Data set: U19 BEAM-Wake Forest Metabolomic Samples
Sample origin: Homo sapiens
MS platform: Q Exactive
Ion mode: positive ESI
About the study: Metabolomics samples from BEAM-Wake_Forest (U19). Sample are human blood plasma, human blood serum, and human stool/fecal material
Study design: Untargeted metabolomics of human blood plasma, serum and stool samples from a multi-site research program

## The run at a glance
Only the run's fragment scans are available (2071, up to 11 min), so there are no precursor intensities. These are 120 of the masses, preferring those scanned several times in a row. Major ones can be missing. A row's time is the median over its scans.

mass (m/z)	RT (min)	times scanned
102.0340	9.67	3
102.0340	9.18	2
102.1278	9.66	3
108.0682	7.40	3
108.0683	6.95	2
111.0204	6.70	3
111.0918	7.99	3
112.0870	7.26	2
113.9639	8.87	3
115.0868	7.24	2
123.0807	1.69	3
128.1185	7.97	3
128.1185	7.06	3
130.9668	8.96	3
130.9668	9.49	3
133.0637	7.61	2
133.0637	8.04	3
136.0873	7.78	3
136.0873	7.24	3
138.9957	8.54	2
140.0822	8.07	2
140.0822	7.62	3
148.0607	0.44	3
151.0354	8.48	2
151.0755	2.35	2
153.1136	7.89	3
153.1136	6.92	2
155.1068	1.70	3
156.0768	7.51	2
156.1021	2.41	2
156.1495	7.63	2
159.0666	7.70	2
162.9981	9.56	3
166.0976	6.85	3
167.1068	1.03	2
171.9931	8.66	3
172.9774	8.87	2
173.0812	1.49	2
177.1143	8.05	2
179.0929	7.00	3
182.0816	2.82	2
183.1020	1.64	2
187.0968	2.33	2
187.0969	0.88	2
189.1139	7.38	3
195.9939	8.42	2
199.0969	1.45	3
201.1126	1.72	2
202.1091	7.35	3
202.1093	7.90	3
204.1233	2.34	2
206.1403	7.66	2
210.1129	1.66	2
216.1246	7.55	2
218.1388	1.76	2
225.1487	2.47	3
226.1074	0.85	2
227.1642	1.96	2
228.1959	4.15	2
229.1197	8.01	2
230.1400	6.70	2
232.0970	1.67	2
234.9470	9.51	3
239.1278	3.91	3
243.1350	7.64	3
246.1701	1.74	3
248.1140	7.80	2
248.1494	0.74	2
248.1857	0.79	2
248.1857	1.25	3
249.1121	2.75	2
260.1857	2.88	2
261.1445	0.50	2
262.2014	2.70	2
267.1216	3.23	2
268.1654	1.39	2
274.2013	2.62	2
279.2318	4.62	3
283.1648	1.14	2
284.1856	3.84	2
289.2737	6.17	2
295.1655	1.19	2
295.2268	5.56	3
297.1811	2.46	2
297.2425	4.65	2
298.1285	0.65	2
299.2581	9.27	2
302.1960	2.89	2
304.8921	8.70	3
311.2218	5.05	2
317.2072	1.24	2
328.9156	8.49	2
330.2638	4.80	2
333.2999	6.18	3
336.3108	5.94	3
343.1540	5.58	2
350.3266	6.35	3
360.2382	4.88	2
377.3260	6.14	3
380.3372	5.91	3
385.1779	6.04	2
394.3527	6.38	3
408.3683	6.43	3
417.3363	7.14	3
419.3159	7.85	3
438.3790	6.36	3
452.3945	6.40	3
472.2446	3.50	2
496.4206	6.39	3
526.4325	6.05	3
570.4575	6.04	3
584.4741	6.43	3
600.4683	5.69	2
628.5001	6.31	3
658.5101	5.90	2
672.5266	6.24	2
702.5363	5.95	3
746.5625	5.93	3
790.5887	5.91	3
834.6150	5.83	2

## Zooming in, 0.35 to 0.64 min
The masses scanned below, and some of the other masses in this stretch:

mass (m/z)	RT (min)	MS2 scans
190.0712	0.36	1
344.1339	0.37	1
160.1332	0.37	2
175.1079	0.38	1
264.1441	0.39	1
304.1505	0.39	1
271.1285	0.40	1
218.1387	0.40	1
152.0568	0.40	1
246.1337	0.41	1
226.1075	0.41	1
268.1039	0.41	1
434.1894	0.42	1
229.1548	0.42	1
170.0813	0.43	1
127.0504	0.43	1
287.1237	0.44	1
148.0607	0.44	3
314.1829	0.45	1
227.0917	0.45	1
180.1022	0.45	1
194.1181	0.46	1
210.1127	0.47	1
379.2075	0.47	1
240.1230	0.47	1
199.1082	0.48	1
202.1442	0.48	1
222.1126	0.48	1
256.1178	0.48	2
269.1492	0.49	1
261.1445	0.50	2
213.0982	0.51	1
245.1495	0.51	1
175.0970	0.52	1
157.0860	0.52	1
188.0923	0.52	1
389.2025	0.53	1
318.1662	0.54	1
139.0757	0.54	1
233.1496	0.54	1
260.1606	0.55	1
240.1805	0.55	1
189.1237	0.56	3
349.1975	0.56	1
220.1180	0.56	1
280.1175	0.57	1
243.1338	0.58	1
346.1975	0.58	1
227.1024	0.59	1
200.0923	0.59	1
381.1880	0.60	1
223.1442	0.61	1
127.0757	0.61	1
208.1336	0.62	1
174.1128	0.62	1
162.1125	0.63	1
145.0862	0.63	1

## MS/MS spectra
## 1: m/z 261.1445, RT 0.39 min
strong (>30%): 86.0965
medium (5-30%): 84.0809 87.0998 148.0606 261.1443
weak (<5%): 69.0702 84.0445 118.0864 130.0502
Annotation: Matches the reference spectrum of Leu-Glu. Formula C11H20N2O5, ion [M+H]+, structure CC(C)CC(N)C(=O)NC(CCC(=O)O)C(=O)O. No standard was run, so an isomer is possible.
Peak formulas, by exact mass: m/z 261.1443 C11H21N2O5+ (precursor); m/z 148.0606 C5H10NO4+; m/z 130.0502 C5H8NO3+; m/z 118.0864 C5H12NO2+; m/z 86.0965 C5H12N+; m/z 84.0809 C5H10N+; m/z 84.0445 C4H6NO+; m/z 69.0702 C5H9+

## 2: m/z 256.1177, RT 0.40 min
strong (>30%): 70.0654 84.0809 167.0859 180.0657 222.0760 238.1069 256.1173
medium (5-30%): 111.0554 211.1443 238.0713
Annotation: Tentative composition C12H18NO5+. (p = 0.59).
Peak formulas, by exact mass: m/z 256.1173 C12H18NO5+ (precursor); m/z 238.1069 C12H16NO4+ (loss of H2O); m/z 222.0760 C11H12NO4+; m/z 180.0657 C9H10NO3+ (loss of C3H8O2); m/z 84.0809 C5H10N+; m/z 70.0654 C4H8N+

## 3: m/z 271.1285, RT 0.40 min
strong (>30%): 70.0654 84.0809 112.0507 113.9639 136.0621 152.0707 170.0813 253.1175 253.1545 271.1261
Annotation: Tentative composition C12H19N2O5+. This ion alone may not settle the call.

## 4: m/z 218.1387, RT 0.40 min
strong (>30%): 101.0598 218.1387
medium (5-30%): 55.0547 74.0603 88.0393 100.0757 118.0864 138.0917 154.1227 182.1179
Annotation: Composition C10H20NO4+; not identified further. (p = 1.00).
Peak formulas, by exact mass: m/z 218.1387 C10H20NO4+ (precursor); m/z 182.1179 C10H16NO2+ (loss of 2 H2O); m/z 154.1227 C9H16NO+ (loss of CH2O2 + H2O); m/z 138.0917 C8H12NO+; m/z 118.0864 C5H12NO2+; m/z 101.0598 C5H9O2+; m/z 100.0757 C5H10NO+; m/z 88.0393 C3H6NO2+; m/z 74.0603 C3H8NO+; m/z 55.0547 C4H7+

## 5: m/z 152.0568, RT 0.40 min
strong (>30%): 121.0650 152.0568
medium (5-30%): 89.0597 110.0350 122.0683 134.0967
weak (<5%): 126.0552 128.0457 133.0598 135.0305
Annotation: Composition C5H6N5O+; not identified further.

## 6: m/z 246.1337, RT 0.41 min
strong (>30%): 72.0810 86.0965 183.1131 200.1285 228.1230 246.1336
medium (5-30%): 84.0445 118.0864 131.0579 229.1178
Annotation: Composition C11H20NO5+; not identified further. (p = 0.95).
Peak formulas, by exact mass: m/z 246.1336 C11H20NO5+ (precursor); m/z 228.1230 C11H18NO4+ (loss of H2O); m/z 200.1285 C10H18NO3+ (loss of CH2O2); m/z 118.0864 C5H12NO2+; m/z 86.0965 C5H12N+; m/z 84.0445 C4H6NO+; m/z 72.0810 C4H10N+

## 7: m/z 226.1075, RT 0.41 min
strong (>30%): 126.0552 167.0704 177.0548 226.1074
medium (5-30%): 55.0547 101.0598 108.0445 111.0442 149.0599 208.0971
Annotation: Composition C11H16NO4+; not identified further. (p = 0.99).
Peak formulas, by exact mass: m/z 226.1074 C11H16NO4+ (precursor); m/z 208.0971 C11H14NO3+ (loss of H2O); m/z 177.0548 C10H9O3+; m/z 167.0704 C9H11O3+ (loss of C2H5NO); m/z 149.0599 C9H9O2+ (loss of C2H7NO2); m/z 126.0552 C6H8NO2+; m/z 111.0442 C6H7O2+; m/z 108.0445 C6H6NO+; m/z 101.0598 C5H9O2+; m/z 55.0547 C4H7+

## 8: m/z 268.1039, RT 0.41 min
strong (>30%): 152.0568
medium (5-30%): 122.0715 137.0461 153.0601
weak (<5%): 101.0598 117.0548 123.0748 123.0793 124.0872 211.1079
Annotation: Likely formula C10H13N5O4 ([M+H]+, ion C10H14N5O4+). (p = 0.91).
Chance of each structure for C10H13N5O4 [M+H]+: 2'-Deoxyguanosine, N=c1nc(O)c2ncn(C3CC(O)C(CO)O3)c2[nH]1: 14%; other: 86%
Peak formulas, by exact mass: m/z 152.0568 C5H6N5O+; m/z 137.0461 C5H5N4O+; m/z 124.0872 C6H10N3+; m/z 122.0715 C6H8N3+

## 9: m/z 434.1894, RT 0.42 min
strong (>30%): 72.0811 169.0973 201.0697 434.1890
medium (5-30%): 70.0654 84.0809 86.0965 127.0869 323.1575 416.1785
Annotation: Likely formula C17H31N5O4S2 ([M+H]+, ion C17H32N5O4S2+). (p = 0.86). Likely class: Carboxylic acids and derivatives.
Peak formulas, by exact mass: m/z 434.1890 C17H32N5O4S2+ (precursor); m/z 416.1785 C17H30N5O3S2+ (loss of H2O); m/z 323.1575 C12H27N4O2S2+; m/z 169.0973 C8H13N2O2+; m/z 127.0869 C6H11N2O+; m/z 86.0965 C5H12N+; m/z 84.0809 C5H10N+; m/z 72.0811 C4H10N+; m/z 70.0654 C4H8N+

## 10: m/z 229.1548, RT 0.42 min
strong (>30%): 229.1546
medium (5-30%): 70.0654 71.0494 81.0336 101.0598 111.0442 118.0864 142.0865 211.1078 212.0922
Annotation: Likely formula C11H20N2O3 ([M+H]+, ion C11H21N2O3+). (p = 0.77).
Peak formulas, by exact mass: m/z 229.1546 C11H21N2O3+ (precursor); m/z 142.0865 C7H12NO2+ (loss of C4H9NO); m/z 118.0864 C5H12NO2+; m/z 111.0442 C6H7O2+; m/z 101.0598 C5H9O2+; m/z 81.0336 C5H5O+; m/z 71.0494 C4H7O+; m/z 70.0654 C4H8N+

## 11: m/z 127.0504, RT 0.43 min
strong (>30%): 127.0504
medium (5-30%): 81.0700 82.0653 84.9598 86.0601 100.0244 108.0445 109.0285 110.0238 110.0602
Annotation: Likely formula C5H6N2O2 ([M+H]+, ion C5H7N2O2+).

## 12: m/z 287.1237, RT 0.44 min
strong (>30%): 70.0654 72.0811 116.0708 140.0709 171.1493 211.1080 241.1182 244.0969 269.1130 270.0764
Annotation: Likely formula C12H18N2O6 ([M+H]+, ion C12H19N2O6+). (p = 0.79).
Peak formulas, by exact mass: m/z 269.1130 C12H17N2O5+ (loss of H2O); m/z 241.1182 C11H17N2O4+ (loss of CH2O2); m/z 211.1080 C10H15N2O3+ (loss of C2H4O3); m/z 171.1493 C9H19N2O+; m/z 140.0709 C7H10NO2+; m/z 116.0708 C5H10NO2+; m/z 72.0811 C4H10N+; m/z 70.0654 C4H8N+

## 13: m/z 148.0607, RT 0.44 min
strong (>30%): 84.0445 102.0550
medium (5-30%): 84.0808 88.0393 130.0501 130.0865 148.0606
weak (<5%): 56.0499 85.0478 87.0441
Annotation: glutamic acid, C5H9NO4, [M+H]+, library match (level 2). SMILES NC(CCC(=O)O)C(=O)O.
Peak formulas, by exact mass: m/z 148.0606 C5H10NO4+ (precursor); m/z 130.0501 C5H8NO3+ (loss of H2O); m/z 102.0550 C4H8NO2+ (loss of CH2O2); m/z 84.0445 C4H6NO+ (loss of CH2O2 + H2O); m/z 56.0499 C3H6N+ (loss of C2H4O4)

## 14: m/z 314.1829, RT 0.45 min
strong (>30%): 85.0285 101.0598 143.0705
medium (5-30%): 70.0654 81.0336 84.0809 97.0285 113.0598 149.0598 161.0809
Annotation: Small ions: 113.0598 C6H9O2+, 101.0598 C5H9O2+, 97.0285 C5H5O2+, 85.0285 C4H5O2+, 84.0809 C5H10N+, 81.0336 C5H5O+, 70.0654 C4H8N+.

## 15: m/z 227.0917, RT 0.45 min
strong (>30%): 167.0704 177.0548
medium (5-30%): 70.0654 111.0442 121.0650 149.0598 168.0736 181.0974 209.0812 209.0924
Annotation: Mass differences fit C2H4O2 to 167.0704. Small ions: 121.0650 C8H9O+, 111.0442 C6H7O2+, 70.0654 C4H8N+.

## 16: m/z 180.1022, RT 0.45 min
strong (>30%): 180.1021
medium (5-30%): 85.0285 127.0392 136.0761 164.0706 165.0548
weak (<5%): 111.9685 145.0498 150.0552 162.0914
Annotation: Mass differences fit H2O to 162.0914. Formula candidates: C10H14NO2+, score 0.81. Top candidate: [M+H]+ of C10H13NO2. If C10H14NO2+: fragments: 164.0706 C9H10NO2+, 162.0914 C10H12NO+, 150.0552 C8H8NO2+, 136.0761 C8H10NO+, 85.0285 C4H5O2+.

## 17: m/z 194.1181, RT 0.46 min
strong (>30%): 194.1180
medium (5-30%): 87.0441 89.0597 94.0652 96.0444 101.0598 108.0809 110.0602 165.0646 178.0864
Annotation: Tentative composition C11H16NO2+. (p = 0.81).
Peak formulas, by exact mass: m/z 194.1180 C11H16NO2+ (precursor); m/z 178.0864 C10H12NO2+ (loss of CH4); m/z 110.0602 C6H8NO+ (loss of C5H8O); m/z 108.0809 C7H10N+ (loss of C4H6O2); m/z 101.0598 C5H9O2+ (loss of C6H7N); m/z 96.0444 C5H6NO+ (loss of C6H10O); m/z 94.0652 C6H8N+; m/z 87.0441 C4H7O2+

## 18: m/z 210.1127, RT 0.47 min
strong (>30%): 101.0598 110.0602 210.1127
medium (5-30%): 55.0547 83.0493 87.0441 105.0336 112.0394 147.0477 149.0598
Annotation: Composition C11H16NO3+; not identified further. (p = 0.99).
Chance of each structure for C11H15NO3 [M+H]+: 5-(4-methyl-2-oxo-1-pyridinyl)pentanoic acid, Cc1ccn(CCCCC(=O)O)c(=O)c1: 6%; 5-(3-methyl-2-oxo-1-pyridinyl)pentanoic acid, Cc1cccn(CCCCC(=O)O)c1=O: 4%; other: 90%
Peak formulas, by exact mass: m/z 210.1127 C11H16NO3+ (precursor); m/z 149.0598 C9H9O2+ (loss of C2H7NO); m/z 112.0394 C5H6NO2+ (loss of C6H10O); m/z 110.0602 C6H8NO+; m/z 105.0336 C7H5O+; m/z 101.0598 C5H9O2+; m/z 87.0441 C4H7O2+; m/z 83.0493 C5H7O+; m/z 55.0547 C4H7+

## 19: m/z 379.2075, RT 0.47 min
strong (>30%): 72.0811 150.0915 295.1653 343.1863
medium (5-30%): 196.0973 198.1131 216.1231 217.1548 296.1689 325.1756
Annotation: Likely formula C16H30N2O8 ([M+H]+, ion C16H31N2O8+). (p = 0.99).
Chance of each structure for C16H30N2O8 [M+H]+: CC(C)C(NC(=O)C(NCC(=O)C(O)C(O)C(O)CO)C(C)C)C(=O)O (in silico): 12%; CC(C)C(NC(=O)C(NCC1(O)OC(CO)C(O)C1O)C(C)C)C(=O)O (in silico): 4%; other: 84%
Peak formulas, by exact mass: m/z 343.1863 C16H27N2O6+ (loss of 2 H2O); m/z 325.1756 C16H25N2O5+ (loss of 3 H2O); m/z 295.1653 C15H23N2O4+; m/z 217.1548 C10H21N2O3+; m/z 216.1231 C10H18NO4+; m/z 198.1131 C10H16NO3+; m/z 196.0973 C10H14NO3+; m/z 150.0915 C9H12NO+; m/z 72.0811 C4H10N+

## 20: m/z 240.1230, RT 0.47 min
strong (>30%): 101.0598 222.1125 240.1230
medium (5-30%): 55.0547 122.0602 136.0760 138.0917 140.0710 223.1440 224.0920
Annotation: Composition C12H18NO4+; not identified further. (p = 0.99).
Peak formulas, by exact mass: m/z 240.1230 C12H18NO4+ (precursor); m/z 224.0920 C11H14NO4+ (loss of CH4); m/z 222.1125 C12H16NO3+ (loss of H2O); m/z 140.0710 C7H10NO2+; m/z 138.0917 C8H12NO+; m/z 136.0760 C8H10NO+; m/z 122.0602 C7H8NO+; m/z 101.0598 C5H9O2+; m/z 55.0547 C4H7+

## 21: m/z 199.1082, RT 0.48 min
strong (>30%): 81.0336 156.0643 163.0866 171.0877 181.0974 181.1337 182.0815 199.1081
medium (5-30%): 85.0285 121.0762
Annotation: Composition C9H15N2O3+; not identified further. This scan alone may not settle the call. (p = 0.91).
Peak formulas, by exact mass: m/z 199.1081 C9H15N2O3+ (precursor); m/z 182.0815 C9H12NO3+ (loss of NH3); m/z 181.0974 C9H13N2O2+ (loss of H2O); m/z 163.0866 C9H11N2O+ (loss of 2 H2O); m/z 121.0762 C7H9N2+ (loss of C2H6O3); m/z 85.0285 C4H5O2+; m/z 81.0336 C5H5O+

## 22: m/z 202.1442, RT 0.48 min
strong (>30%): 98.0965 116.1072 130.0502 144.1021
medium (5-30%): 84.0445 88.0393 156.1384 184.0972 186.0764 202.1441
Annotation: Likely formula C10H19NO3 ([M+H]+, ion C10H20NO3+). (p = 0.97). Likely class: Carboxylic acids and derivatives.
Chance of each structure for C10H19NO3 [M+H]+: CCC(C)C(NCCC(C)=O)C(=O)O (in silico): 5%; CC(=O)CC(C)NC(C(=O)O)C(C)C: 5%; CC(=O)CCNC(CC(C)C)C(=O)O (in silico): 4%; other: 86%
Peak formulas, by exact mass: m/z 202.1441 C10H20NO3+ (precursor); m/z 156.1384 C9H18NO+ (loss of CH2O2); m/z 144.1021 C7H14NO2+ (loss of C3H6O); m/z 130.0502 C5H8NO3+ (loss of C5H12); m/z 116.1072 C6H14NO+ (loss of C4H6O2); m/z 98.0965 C6H12N+; m/z 88.0393 C3H6NO2+; m/z 84.0445 C4H6NO+

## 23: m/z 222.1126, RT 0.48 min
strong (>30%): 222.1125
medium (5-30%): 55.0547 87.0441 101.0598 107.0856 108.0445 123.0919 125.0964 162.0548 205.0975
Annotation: Composition C12H16NO3+; not identified further. (p = 0.98).
Peak formulas, by exact mass: m/z 222.1125 C12H16NO3+ (precursor); m/z 162.0548 C9H8NO2+ (loss of C3H8O); m/z 125.0964 C8H13O+ (loss of C4H3NO2); m/z 108.0445 C6H6NO+; m/z 107.0856 C8H11+; m/z 101.0598 C5H9O2+; m/z 87.0441 C4H7O2+; m/z 55.0547 C4H7+

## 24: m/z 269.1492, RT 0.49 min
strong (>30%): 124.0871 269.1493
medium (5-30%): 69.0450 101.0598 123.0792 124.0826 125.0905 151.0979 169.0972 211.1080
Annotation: Tentative composition C13H21N2O4+. This scan alone may not settle the call.

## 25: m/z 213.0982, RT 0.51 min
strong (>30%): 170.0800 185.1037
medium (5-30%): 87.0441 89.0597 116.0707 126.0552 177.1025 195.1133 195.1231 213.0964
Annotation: [M+H]+ of C8H12N4O3; best candidate, uncertain: CN(C=O)c1c(N)n(C)c(=O)n(C)c1=O. (p = 0.60).
Chance of each structure for C8H12N4O3 [M+H]+: CN(C=O)c1c(N)n(C)c(=O)n(C)c1=O: 60%; other: 40%
Peak formulas, by exact mass: m/z 213.0964 C8H13N4O3+ (precursor); m/z 185.1037 C7H13N4O2+ (loss of CO); m/z 170.0800 C6H10N4O2+•; m/z 126.0552 C6H8NO2+ (loss of C2H5N3O); m/z 116.0707 C5H10NO2+ (loss of C3H3N3O); m/z 89.0597 C4H9O2+; m/z 87.0441 C4H7O2+

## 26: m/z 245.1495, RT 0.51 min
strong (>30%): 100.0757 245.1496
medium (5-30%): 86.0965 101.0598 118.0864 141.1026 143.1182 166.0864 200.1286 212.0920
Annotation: Composition C11H21N2O4+; not identified further. (p = 0.99). Likely class: Carboxylic acids and derivatives.
Peak formulas, by exact mass: m/z 245.1496 C11H21N2O4+ (precursor); m/z 200.1286 C10H18NO3+ (loss of CH3NO); m/z 166.0864 C9H12NO2+; m/z 143.1182 C7H15N2O+; m/z 141.1026 C7H13N2O+; m/z 118.0864 C5H12NO2+; m/z 101.0598 C5H9O2+; m/z 100.0757 C5H10NO+; m/z 86.0965 C5H12N+

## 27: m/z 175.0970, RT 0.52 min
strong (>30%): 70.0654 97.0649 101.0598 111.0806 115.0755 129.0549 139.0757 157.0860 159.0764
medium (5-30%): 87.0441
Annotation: Mass differences fit H2O to 157.0860, 2 H2O to 139.0757, C2H4O2 to 115.0755, CH2O2 + H2O to 111.0806. Small ions: 159.0764 C6H11N2O3+, 157.0860 C8H13O3+, 129.0549 C6H9O3+, 115.0755 C6H11O2+, 111.0806 C7H11O+, 101.0598 C5H9O2+, 97.0649 C6H9O+, 87.0441 C4H7O2+, 70.0654 C4H8N+.

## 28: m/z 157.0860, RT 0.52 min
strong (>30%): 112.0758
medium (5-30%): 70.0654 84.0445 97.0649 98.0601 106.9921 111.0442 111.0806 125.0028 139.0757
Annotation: Mass differences fit H2O to 139.0757, CH2O2 to 111.0806, C2H6O to 111.0442, C2H4O2 to 97.0649. Small ions: 139.0757 C8H11O2+, 112.0758 C6H10NO+, 111.0806 C7H11O+, 111.0442 C6H7O2+, 98.0601 C5H8NO+, 97.0649 C6H9O+, 84.0445 C4H6NO+.

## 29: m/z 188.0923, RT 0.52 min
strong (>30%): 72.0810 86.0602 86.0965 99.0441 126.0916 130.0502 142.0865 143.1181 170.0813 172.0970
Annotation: Likely formula C8H13NO4 ([M+H]+, ion C8H14NO4+). (p = 0.88).
Peak formulas, by exact mass: m/z 170.0813 C8H12NO3+ (loss of H2O); m/z 142.0865 C7H12NO2+ (loss of CH2O2); m/z 130.0502 C5H8NO3+ (loss of C3H6O); m/z 126.0916 C7H12NO+ (loss of CH2O3); m/z 99.0441 C5H7O2+ (loss of C3H7NO2); m/z 86.0965 C5H12N+; m/z 86.0602 C4H8NO+; m/z 72.0810 C4H10N+

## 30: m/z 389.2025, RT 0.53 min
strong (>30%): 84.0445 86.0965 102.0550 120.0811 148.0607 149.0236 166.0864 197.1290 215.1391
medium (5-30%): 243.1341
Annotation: Likely formula C16H28N4O7 ([M+H]+, ion C16H29N4O7+). (p = 0.97).
Peak formulas, by exact mass: m/z 243.1341 C11H19N2O4+; m/z 215.1391 C10H19N2O3+; m/z 197.1290 C10H17N2O2+; m/z 166.0864 C9H12NO2+; m/z 149.0236 C8H5O3+; m/z 148.0607 C5H10NO4+; m/z 120.0811 C8H10N+; m/z 102.0550 C4H8NO2+; m/z 86.0965 C5H12N+; m/z 84.0445 C4H6NO+

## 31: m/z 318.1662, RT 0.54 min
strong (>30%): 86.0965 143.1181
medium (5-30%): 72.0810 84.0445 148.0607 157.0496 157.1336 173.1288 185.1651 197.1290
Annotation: Likely formula C13H23N3O6 ([M+H]+, ion C13H24N3O6+). (p = 0.99).
Peak formulas, by exact mass: m/z 197.1290 C10H17N2O2+; m/z 185.1651 C10H21N2O+; m/z 173.1288 C8H17N2O2+; m/z 157.1336 C8H17N2O+; m/z 157.0496 C7H9O4+; m/z 148.0607 C5H10NO4+; m/z 143.1181 C7H15N2O+; m/z 86.0965 C5H12N+; m/z 84.0445 C4H6NO+; m/z 72.0810 C4H10N+

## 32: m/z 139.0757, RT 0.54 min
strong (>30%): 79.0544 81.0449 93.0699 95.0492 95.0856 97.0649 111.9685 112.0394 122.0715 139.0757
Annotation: Mass differences fit C2H2O to 97.0649, CO2 to 95.0856, CH2O2 to 93.0699, C2H4O2 to 79.0544. Small ions: 122.0715 C6H8N3+, 97.0649 C6H9O+, 95.0856 C7H11+, 95.0492 C6H7O+, 93.0699 C7H9+, 81.0449 C4H5N2+, 79.0544 C6H7+.

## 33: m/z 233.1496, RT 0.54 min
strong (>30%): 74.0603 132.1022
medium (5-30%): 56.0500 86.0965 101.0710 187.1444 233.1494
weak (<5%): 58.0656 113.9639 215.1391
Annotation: Likely formula C10H20N2O4 ([M+H]+, ion C10H21N2O4+). (p = 0.99). Likely class: Carboxylic acids and derivatives.
Peak formulas, by exact mass: m/z 233.1494 C10H21N2O4+ (precursor); m/z 215.1391 C10H19N2O3+ (loss of H2O); m/z 187.1444 C9H19N2O2+ (loss of CH2O2); m/z 132.1022 C6H14NO2+; m/z 101.0710 C4H9N2O+; m/z 86.0965 C5H12N+; m/z 74.0603 C3H8NO+; m/z 56.0500 C3H6N+

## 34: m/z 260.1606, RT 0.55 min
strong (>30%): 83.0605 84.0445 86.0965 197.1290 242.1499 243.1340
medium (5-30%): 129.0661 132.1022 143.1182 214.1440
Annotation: Likely formula C11H21N3O4 ([M+H]+, ion C11H22N3O4+). (p = 0.98).
Chance of each structure for C11H21N3O4 [M+H]+: Gln-Ile, CCC(C)C(NC(=O)C(N)CCC(N)=O)C(=O)O: 10%; Gln-Leu, CC(C)CC(NC(=O)C(N)CCC(N)=O)C(=O)O: 6%; other: 84%
Peak formulas, by exact mass: m/z 243.1340 C11H19N2O4+ (loss of NH3); m/z 242.1499 C11H20N3O3+ (loss of H2O); m/z 197.1290 C10H17N2O2+ (loss of CH5NO2); m/z 143.1182 C7H15N2O+; m/z 132.1022 C6H14NO2+; m/z 129.0661 C5H9N2O2+; m/z 86.0965 C5H12N+; m/z 84.0445 C4H6NO+; m/z 83.0605 C4H7N2+

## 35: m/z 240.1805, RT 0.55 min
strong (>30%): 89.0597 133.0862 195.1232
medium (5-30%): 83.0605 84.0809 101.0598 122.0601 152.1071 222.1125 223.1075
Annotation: Tentative composition C10H26NO5+. (p = 0.60).
Chance of each structure for C10H22O5 [M+NH4]+: 3,6,9,12-Tetraoxatetradecan-1-ol, CCOCCOCCOCCOCCO: 11%; other: 89%
Peak formulas, by exact mass: m/z 195.1232 C8H19O5+ (loss of C2H7N); m/z 152.1071 C9H14NO+; m/z 101.0598 C5H9O2+; m/z 89.0597 C4H9O2+

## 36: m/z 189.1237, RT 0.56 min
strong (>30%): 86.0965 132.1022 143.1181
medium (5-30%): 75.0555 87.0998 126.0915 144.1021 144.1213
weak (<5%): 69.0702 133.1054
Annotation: Composition C8H17N2O3+; not identified further. (p = 1.00). Likely class: Carboxylic acids and derivatives.
Peak formulas, by exact mass: m/z 144.1021 C7H14NO2+ (loss of CH3NO); m/z 143.1181 C7H15N2O+ (loss of CH2O2); m/z 132.1022 C6H14NO2+ (loss of C2H3NO); m/z 126.0915 C7H12NO+ (loss of CH5NO2); m/z 86.0965 C5H12N+; m/z 75.0555 C2H7N2O+; m/z 69.0702 C5H9+

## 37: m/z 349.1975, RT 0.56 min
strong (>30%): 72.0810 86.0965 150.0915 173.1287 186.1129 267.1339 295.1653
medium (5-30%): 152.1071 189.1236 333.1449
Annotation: Likely formula C15H28N2O7 ([M+H]+, ion C15H29N2O7+). (p = 0.89). Likely class: Carboxylic acids and derivatives.
Peak formulas, by exact mass: m/z 295.1653 C15H23N2O4+ (loss of 3 H2O); m/z 267.1339 C13H19N2O4+; m/z 189.1236 C8H17N2O3+; m/z 186.1129 C9H16NO3+; m/z 173.1287 C8H17N2O2+; m/z 152.1071 C9H14NO+; m/z 150.0915 C9H12NO+; m/z 86.0965 C5H12N+; m/z 72.0810 C4H10N+

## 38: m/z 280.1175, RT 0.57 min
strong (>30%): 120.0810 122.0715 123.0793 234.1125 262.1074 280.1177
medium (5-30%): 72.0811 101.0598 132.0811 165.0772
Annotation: Composition C14H18NO5+; not identified further. This scan alone may not settle the call. (p = 0.95).
Peak formulas, by exact mass: m/z 280.1177 C14H18NO5+ (precursor); m/z 262.1074 C14H16NO4+ (loss of H2O); m/z 234.1125 C13H16NO3+ (loss of CH2O2); m/z 132.0811 C9H10N+; m/z 120.0810 C8H10N+; m/z 101.0598 C5H9O2+; m/z 72.0811 C4H10N+

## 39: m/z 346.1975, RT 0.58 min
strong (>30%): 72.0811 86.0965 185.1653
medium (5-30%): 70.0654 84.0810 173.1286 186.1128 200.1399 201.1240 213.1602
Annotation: Likely formula C15H27N3O6 ([M+H]+, ion C15H28N3O6+). (p = 0.95).
Chance of each structure for C15H27N3O6 [M+H]+: Val-Leu-Asp, CC(C)CC(NC(=O)C(N)C(C)C)C(=O)NC(CC(=O)O)C(=O)O: 11%; Val-Ile-Asp, CCC(C)C(NC(=O)C(N)C(C)C)C(=O)NC(CC(=O)O)C(=O)O: 5%; Leu-Val-Asp, CC(C)CC(N)C(=O)NC(C(=O)NC(CC(=O)O)C(=O)O)C(C)C: 3%; other: 81%
Peak formulas, by exact mass: m/z 213.1602 C11H21N2O2+; m/z 201.1240 C9H17N2O3+; m/z 200.1399 C9H18N3O2+; m/z 186.1128 C9H16NO3+; m/z 185.1653 C10H21N2O+; m/z 173.1286 C8H17N2O2+; m/z 86.0965 C5H12N+; m/z 84.0810 C5H10N+; m/z 72.0811 C4H10N+; m/z 70.0654 C4H8N+

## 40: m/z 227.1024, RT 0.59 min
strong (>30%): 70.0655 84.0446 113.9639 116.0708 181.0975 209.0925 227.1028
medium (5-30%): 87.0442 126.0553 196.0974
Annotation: Likely formula C10H14N2O4 ([M+H]+, ion C10H15N2O4+). (p = 0.93). Likely class: Carboxylic acids and derivatives.
Peak formulas, by exact mass: m/z 227.1028 C10H15N2O4+ (precursor); m/z 209.0925 C10H13N2O3+ (loss of H2O); m/z 181.0975 C9H13N2O2+ (loss of CH2O2); m/z 126.0553 C6H8NO2+; m/z 116.0708 C5H10NO2+; m/z 87.0442 C4H7O2+; m/z 84.0446 C4H6NO+; m/z 70.0655 C4H8N+

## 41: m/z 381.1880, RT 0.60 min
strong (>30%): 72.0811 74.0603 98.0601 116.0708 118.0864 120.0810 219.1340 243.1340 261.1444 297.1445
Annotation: Likely formula C15H28N2O9 ([M+H]+, ion C15H29N2O9+). (p = 0.83).
Peak formulas, by exact mass: m/z 297.1445 C14H21N2O5+; m/z 261.1444 C11H21N2O5+; m/z 243.1340 C11H19N2O4+; m/z 219.1340 C9H19N2O4+; m/z 120.0810 C8H10N+; m/z 118.0864 C5H12NO2+; m/z 116.0708 C5H10NO2+; m/z 98.0601 C5H8NO+; m/z 74.0603 C3H8NO+; m/z 72.0811 C4H10N+

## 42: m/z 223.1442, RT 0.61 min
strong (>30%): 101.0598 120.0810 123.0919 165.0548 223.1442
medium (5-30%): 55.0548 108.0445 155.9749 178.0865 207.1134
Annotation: Tentative composition C12H19N2O2+. (p = 0.63).
Peak formulas, by exact mass: m/z 223.1442 C12H19N2O2+ (precursor); m/z 207.1134 C11H15N2O2+ (loss of CH4); m/z 178.0865 C10H12NO2+ (loss of C2H7N); m/z 123.0919 C7H11N2+; m/z 120.0810 C8H10N+; m/z 108.0445 C6H6NO+; m/z 101.0598 C5H9O2+; m/z 55.0548 C4H7+

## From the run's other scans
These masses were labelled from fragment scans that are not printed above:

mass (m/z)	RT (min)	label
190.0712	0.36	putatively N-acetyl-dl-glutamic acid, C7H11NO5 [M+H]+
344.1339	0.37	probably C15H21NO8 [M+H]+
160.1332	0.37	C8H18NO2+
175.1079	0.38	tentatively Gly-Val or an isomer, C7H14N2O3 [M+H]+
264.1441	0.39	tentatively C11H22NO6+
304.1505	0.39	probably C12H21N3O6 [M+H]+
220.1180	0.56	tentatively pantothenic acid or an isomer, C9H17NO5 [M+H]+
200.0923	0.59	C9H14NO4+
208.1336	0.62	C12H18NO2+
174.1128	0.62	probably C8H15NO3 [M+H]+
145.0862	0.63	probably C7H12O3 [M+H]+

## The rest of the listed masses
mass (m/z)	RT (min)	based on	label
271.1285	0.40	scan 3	tentatively C12H19N2O5+
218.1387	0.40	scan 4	C10H20NO4+
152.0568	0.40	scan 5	probably C5H6N5O+
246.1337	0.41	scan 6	C11H20NO5+
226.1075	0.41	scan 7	C11H16NO4+
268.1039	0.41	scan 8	probably C10H13N5O4 [M+H]+
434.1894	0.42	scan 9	probably C17H31N5O4S2 [M+H]+
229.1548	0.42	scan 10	probably C11H20N2O3 [M+H]+
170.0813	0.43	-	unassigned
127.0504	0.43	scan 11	probably C5H6N2O2 [M+H]+
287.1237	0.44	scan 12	probably C12H18N2O6 [M+H]+
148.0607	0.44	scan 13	putatively glutamic acid, C5H9NO4 [M+H]+
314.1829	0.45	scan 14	unassigned
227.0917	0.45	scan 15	unassigned
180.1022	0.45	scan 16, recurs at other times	unassigned (perhaps background, or a peak's tail)
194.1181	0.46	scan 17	tentatively C11H16NO2+
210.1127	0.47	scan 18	C11H16NO3+
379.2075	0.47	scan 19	probably C16H30N2O8 [M+H]+
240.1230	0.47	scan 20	C12H18NO4+
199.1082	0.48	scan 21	probably C9H15N2O3+
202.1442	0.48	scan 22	probably C10H19NO3 [M+H]+
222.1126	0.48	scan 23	C12H16NO3+
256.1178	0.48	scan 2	tentatively C12H18NO5+
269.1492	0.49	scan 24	tentatively C13H21N2O4+
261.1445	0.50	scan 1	putatively Leu-Glu or an isomer, C11H20N2O5 [M+H]+
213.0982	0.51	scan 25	tentatively CN(C=O)c1c(N)n(C)c(=O)n(C)c1=O, C8H12N4O3 [M+H]+
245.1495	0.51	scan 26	C11H21N2O4+
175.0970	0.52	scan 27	unassigned
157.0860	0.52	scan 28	unassigned
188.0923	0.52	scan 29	probably C8H13NO4 [M+H]+
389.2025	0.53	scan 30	probably C16H28N4O7 [M+H]+
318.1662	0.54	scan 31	probably C13H23N3O6 [M+H]+
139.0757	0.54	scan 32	unassigned
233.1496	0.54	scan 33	probably C10H20N2O4 [M+H]+
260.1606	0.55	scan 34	probably C11H21N3O4 [M+H]+
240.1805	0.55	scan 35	tentatively C10H26NO5+
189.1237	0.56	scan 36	C8H17N2O3+
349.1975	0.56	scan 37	probably C15H28N2O7 [M+H]+
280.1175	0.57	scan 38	probably C14H18NO5+
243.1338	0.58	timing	probably [M+H-NH3]+ of the molecule that gives 260.1606 (C11H21N3O4)
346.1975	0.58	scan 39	probably C15H27N3O6 [M+H]+
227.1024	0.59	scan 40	probably C10H14N2O4 [M+H]+
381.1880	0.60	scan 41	probably C15H28N2O9 [M+H]+
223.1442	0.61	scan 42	tentatively C12H19N2O2+
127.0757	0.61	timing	probably [M+H-H2O]+ of the molecule that gives 145.0862 (C7H12O3)
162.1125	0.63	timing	probably [M+NH4]+ of the molecule that gives 145.0862 (C7H12O3)

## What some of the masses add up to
- At 0.55 min, 2 masses probably come from one molecule, C11H21N3O4: 260.1606 [M+H]+ and 243.1338 [M+H-NH3]+.
- At 0.63 min, 3 masses probably come from one molecule, C7H12O3: 145.0862 [M+H]+, 162.1125 [M+NH4]+ and 127.0757 [M+H-H2O]+.